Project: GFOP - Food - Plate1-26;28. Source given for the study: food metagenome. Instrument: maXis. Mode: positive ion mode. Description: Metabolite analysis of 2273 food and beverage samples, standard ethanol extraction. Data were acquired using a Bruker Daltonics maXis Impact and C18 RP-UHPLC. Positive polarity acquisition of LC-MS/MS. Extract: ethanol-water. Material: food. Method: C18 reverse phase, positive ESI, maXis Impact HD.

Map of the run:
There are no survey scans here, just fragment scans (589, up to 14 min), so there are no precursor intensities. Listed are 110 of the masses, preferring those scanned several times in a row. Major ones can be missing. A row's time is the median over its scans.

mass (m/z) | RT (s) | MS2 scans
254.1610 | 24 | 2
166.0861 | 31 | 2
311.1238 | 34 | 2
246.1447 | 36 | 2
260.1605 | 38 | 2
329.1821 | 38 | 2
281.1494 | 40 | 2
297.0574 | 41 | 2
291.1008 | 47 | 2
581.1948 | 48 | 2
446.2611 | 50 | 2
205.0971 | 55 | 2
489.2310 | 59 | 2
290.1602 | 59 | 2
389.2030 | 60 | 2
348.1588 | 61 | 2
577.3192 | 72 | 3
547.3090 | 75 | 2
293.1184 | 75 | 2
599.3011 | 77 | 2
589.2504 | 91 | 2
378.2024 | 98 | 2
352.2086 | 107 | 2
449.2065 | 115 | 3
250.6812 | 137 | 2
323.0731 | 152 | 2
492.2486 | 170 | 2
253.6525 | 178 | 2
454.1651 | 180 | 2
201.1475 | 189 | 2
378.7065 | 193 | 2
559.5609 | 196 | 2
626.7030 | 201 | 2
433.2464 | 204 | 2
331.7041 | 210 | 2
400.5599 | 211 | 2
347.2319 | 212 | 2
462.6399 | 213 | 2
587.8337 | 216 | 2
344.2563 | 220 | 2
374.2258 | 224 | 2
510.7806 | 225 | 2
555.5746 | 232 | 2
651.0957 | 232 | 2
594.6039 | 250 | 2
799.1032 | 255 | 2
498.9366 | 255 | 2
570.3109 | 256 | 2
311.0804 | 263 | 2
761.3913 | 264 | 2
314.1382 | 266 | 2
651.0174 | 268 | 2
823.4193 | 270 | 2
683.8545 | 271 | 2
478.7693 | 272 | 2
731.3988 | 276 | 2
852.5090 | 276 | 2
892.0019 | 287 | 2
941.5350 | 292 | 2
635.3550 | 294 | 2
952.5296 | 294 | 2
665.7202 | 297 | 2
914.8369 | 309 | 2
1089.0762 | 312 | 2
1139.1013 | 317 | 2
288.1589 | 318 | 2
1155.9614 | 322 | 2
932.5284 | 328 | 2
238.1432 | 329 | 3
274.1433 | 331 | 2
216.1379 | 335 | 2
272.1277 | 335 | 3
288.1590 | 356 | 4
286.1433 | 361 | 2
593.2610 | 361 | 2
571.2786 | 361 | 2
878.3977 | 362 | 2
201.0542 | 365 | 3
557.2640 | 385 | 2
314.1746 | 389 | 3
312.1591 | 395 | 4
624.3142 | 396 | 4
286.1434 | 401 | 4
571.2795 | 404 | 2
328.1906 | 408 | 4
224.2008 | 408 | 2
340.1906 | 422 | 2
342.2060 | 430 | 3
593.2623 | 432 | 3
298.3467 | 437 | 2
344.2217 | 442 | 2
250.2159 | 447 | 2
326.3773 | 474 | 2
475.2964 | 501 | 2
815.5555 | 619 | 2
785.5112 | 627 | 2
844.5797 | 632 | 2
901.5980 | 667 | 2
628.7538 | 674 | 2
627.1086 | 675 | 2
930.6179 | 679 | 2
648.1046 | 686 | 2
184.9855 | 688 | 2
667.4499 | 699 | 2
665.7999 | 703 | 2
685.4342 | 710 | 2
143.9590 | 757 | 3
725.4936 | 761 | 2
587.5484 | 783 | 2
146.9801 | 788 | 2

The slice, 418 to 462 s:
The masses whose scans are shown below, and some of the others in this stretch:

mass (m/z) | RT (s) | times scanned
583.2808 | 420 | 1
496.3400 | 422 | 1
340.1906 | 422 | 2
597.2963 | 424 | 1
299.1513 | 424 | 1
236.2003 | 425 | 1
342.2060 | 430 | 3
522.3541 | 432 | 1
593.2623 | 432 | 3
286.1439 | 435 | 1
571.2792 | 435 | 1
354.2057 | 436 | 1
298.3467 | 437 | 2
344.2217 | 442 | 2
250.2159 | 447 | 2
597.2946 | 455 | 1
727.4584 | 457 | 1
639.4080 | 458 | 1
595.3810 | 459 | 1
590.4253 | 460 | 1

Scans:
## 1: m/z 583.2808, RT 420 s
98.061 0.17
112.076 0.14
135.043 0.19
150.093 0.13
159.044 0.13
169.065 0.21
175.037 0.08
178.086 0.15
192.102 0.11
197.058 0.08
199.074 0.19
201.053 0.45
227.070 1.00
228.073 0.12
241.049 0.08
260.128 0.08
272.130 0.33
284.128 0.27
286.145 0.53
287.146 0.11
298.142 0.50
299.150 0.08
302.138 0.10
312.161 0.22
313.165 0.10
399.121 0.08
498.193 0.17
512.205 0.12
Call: Assigned ions: 298.142 C18H20NO3+, 284.128 C17H18NO3+, 227.070 C14H11O3+, 169.065 C12H9O+. Likely formula C35H38N2O6 ([M+H]+, ion C35H39N2O6+). Class: Benzodioxoles.

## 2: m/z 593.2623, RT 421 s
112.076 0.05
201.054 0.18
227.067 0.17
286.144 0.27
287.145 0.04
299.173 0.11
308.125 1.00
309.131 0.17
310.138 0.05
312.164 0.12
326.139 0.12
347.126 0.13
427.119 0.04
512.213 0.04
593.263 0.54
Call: Assigned ions: 308.125 C17H19NNaO3+, 286.144 C17H20NO3+, 227.067 C12H12NaO3+, 201.054 C12H9O3+. Tentative composition C34H38N2NaO6+. Class: Benzodioxoles.

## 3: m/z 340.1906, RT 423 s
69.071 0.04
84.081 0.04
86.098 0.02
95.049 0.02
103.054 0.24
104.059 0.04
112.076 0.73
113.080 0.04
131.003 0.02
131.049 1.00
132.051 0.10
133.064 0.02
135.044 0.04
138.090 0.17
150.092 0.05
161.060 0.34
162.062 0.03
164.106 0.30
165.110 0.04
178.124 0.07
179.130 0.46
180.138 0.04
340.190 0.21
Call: Assigned ions: 161.060 C10H9O2+, 138.090 C8H12NO+, 135.044 C8H7O2+, 131.049 C9H7O+, 112.076 C6H10NO+, 103.054 C8H7+. Composition C21H26NO3+; not identified further. Class: Benzodioxoles.

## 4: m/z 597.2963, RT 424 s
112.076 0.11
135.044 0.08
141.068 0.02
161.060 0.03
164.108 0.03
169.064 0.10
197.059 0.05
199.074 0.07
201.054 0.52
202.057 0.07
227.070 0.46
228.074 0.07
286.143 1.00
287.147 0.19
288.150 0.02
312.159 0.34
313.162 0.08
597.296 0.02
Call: Fragment formulas: 312.159 C19H22NO3+, 286.143 C17H20NO3+, 227.070 C14H11O3+, 201.054 C12H9O3+, 169.064 C12H9O+, 112.076 C6H10NO+. Composition C36H41N2O6+; not identified further. Class: Benzodioxoles.

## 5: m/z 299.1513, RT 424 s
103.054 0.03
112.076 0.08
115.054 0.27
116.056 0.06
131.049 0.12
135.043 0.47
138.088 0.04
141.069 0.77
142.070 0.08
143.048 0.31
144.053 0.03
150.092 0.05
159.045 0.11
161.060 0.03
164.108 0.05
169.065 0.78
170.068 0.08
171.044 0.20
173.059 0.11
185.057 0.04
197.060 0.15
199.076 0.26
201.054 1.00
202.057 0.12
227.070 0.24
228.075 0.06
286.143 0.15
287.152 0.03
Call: Small ions: 141.069 C11H9+, 115.054 C9H7+, 112.076 C6H10NO+.

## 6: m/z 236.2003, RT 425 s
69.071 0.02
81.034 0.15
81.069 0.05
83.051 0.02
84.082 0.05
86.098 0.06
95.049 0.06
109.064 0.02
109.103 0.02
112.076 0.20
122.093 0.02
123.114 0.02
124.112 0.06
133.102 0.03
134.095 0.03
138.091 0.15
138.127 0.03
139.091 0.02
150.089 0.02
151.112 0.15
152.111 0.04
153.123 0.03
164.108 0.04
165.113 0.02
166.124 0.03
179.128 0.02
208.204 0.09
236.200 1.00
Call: Mass differences fit CO to 208.204. Candidate ion formulas, none certain: C15H26NO+, score 0.58. The first would be C15H25NO as [M+H]+. Under C15H26NO+: assigned product ions: 151.112 C10H15O+, 138.091 C8H12NO+, 112.076 C6H10NO+, 81.034 C5H5O+.

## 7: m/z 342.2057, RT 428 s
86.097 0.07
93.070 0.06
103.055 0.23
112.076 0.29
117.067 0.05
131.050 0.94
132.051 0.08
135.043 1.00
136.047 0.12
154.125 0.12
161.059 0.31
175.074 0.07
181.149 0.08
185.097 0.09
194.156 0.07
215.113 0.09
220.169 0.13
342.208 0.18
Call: Fragment formulas: 161.059 C10H9O2+, 135.043 C8H7O2+, 131.050 C9H7O+, 112.076 C6H10NO+. Composition C21H28NO3+; not identified further. Class: Benzodioxoles.

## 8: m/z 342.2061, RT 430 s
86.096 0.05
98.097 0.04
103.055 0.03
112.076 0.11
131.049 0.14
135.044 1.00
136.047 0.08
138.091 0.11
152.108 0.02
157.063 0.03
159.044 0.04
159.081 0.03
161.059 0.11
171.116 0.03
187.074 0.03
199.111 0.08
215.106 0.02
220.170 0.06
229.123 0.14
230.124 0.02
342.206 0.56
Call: Fragment formulas: 229.123 C15H17O2+, 161.059 C10H9O2+, 138.091 C8H12NO+, 135.044 C8H7O2+, 131.049 C9H7O+, 112.076 C6H10NO+. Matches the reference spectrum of Pipernonaline. Formula C21H27NO3, ion [M+H]+, structure O=C(C=CCCCCC=Cc1ccc2c(c1)OCO2)N1CCCCC1. Isomers are not excluded. Class: Organoheterocyclic compounds / Benzodioxoles.

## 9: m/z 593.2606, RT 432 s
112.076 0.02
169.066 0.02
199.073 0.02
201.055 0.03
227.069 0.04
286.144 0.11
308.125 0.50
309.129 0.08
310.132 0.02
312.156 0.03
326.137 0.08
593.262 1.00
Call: Peaks explained: 326.137 C19H20NO4+, 312.156 C17H23NNaO3+, 308.125 C17H19NNaO3+, 286.144 C17H20NO3+, 201.055 C12H9O3+, 112.076 C6H10NO+. Tentative composition C34H38N2NaO6+. Class: Benzodioxoles.

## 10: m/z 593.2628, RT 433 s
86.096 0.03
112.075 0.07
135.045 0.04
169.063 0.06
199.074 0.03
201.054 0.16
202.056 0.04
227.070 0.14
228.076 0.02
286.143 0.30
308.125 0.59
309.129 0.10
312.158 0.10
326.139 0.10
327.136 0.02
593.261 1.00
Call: Assigned product ions: 308.125 C17H19NNaO3+, 286.143 C17H20NO3+, 227.070 C14H11O3+, 201.054 C12H9O3+. Tentative composition C34H38N2NaO6+. Class: Benzodioxoles.

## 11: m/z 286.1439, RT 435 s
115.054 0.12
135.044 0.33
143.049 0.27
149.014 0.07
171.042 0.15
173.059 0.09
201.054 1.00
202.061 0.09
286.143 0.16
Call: Fragment formulas: 201.054 C12H9O3+, 143.049 C10H7O+, 135.044 C8H7O2+, 115.054 C9H7+. [M+H]+, C17H19NO3, O=C(C=CC=Cc1ccc2c(c1)OCO2)N1CCCCC1, Piperine [level 2] Regioisomers cannot be ruled out by MS2. Compound class: Alkaloids and derivatives.

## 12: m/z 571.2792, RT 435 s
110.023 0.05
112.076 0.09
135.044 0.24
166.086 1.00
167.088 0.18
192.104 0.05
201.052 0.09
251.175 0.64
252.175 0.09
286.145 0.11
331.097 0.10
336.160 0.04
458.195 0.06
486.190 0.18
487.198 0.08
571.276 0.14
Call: Peaks explained: 486.190 C29H28NO6+, 331.097 C21H15O4+, 251.175 C14H23N2O2+, 166.086 C9H12NO2+, 135.044 C8H7O2+, 112.076 C6H10NO+. Likely formula C34H38N2O6 ([M+H]+, ion C34H39N2O6+). Class: Benzodioxoles.
Possible structures for C34H38N2O6 [M+H]+ (probability):
O=C(C1C(C=Cc2ccc3c(c2)OCO3)C(C=Cc2ccc3c(c2)OCO3)C1C(=O)N1CCCCC1)N1CCCCC1 (18%)
O=C(C1C(C=CC=Cc2ccc3c(c2)OCO3)C(c2ccc3c(c2)OCO3)C1C(=O)N1CCCCC1)N1CCCCC1 (in silico) (5%)
other (77%)

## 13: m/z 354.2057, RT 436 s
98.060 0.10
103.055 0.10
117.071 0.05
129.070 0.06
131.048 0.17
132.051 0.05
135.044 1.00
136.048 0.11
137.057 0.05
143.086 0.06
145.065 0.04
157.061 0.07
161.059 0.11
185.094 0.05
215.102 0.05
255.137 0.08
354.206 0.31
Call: Fragments: 135.044 C8H7O2+, 131.048 C9H7O+. Composition C22H28NO3+; not identified further. Class: Benzodioxoles.

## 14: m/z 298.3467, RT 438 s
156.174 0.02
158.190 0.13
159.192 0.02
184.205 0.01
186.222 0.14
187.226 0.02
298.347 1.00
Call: Assigned product ions: 186.222 C12H28N+, 158.190 C10H24N+, 156.174 C10H22N+. Composition C20H44N+; not identified further. Class: Organonitrogen compounds.

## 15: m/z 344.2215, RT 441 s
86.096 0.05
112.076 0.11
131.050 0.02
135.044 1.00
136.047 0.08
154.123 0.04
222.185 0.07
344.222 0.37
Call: Assigned product ions: 222.185 C14H24NO+, 135.044 C8H7O2+, 112.076 C6H10NO+. Level 2: Piperolein B | C21H29NO3 | [M+H]+ | O=C(CCCCCCC=Cc1ccc2c(c1)OCO2)N1CCCCC1. Compound class: Benzodioxoles.

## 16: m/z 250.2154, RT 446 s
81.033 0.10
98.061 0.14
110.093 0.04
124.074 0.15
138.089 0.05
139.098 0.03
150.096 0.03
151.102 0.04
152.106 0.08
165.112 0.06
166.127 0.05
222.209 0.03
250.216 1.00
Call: Tentative composition C16H28NO+. A better scan would help confirm this.

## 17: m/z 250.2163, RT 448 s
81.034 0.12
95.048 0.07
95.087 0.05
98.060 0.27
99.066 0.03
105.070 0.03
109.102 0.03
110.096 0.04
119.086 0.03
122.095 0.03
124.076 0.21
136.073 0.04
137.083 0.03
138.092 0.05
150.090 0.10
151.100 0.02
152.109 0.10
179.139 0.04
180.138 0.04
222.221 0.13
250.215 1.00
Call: Mass differences fit CO to 222.221. Composition C16H28NO+; not identified further. A better scan would help confirm this.

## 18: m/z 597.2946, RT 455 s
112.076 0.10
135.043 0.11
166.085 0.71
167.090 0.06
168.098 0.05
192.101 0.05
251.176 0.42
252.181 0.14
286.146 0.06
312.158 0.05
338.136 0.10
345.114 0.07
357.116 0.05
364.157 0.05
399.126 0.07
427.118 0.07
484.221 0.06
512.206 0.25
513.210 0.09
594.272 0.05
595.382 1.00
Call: Fragment formulas: 512.206 C31H30NO6+, 427.118 C26H19O6+, 251.176 C14H23N2O2+, 192.101 C11H14NO2+, 135.043 C8H7O2+, 112.076 C6H10NO+. Likely formula C36H40N2O6 ([M+H]+, ion C36H41N2O6+).

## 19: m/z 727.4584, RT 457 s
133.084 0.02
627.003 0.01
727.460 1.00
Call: Composition C37H68NaO12+; not identified further. Another ion of the same compound would help confirm this.

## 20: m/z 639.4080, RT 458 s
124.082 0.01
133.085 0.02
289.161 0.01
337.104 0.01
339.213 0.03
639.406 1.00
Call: Assigned product ions: 339.213 C17H32NaO5+, 289.161 C12H26NaO6+, 133.085 C6H13O3+. Best structure, with high confidence: Nonoxynol-9, CCCCCCCCCc1ccc(OCCOCCOCCOCCOCCOCCOCCOCCOCCO)cc1 (C33H60O10, [M+Na]+).
Possible structures for C33H60O10 [M+Na]+ (probability):
Nonoxynol-9, CCCCCCCCCc1ccc(OCCOCCOCCOCCOCCOCCOCCOCCOCCO)cc1 (93%)
other (7%)

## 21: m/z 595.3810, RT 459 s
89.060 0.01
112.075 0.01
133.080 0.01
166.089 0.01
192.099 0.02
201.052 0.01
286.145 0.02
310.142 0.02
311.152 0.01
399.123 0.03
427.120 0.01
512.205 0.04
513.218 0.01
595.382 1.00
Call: Composition C31H56NaO9+; not identified further. Another ion of the same compound would help confirm this.

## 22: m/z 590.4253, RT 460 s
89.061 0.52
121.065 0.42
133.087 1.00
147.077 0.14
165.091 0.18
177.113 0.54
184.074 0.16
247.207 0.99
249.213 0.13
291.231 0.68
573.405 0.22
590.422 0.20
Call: Tentative composition C31H60NO9+. This spectrum alone may not be enough to confirm it.

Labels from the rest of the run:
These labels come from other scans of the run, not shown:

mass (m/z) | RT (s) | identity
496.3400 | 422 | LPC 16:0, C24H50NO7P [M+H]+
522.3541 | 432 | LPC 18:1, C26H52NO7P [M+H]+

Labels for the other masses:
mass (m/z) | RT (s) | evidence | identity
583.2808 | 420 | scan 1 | probably C35H38N2O6 [M+H]+
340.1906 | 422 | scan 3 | C21H26NO3+
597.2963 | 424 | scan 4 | C36H41N2O6+
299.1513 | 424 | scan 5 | unlabelled
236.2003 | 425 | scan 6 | unlabelled
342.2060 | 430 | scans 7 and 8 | putatively Pipernonaline, C21H27NO3 [M+H]+
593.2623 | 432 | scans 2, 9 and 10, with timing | probably [2M+Na]+ of the molecule that gives 286.1439 (putatively Piperine)
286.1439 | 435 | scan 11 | putatively Piperine, C17H19NO3 [M+H]+
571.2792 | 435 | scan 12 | probably C34H38N2O6 [M+H]+
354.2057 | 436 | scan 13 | C22H28NO3+
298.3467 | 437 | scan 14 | C20H44N+
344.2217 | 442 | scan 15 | putatively Piperolein B, C21H29NO3 [M+H]+
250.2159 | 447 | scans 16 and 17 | tentatively C16H28NO+
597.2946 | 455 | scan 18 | probably C36H40N2O6 [M+H]+
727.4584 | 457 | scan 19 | probably C37H68NaO12+
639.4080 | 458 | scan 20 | Nonoxynol-9, C33H60O10 [M+Na]+, usually a lab contaminant
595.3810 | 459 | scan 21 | probably C31H56NaO9+
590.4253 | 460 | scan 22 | tentatively C31H60NO9+

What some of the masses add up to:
- At 435 s, 2 masses probably come from one molecule, putatively Piperine (C17H19NO3): 286.1439 [M+H]+ and 593.2623 [2M+Na]+.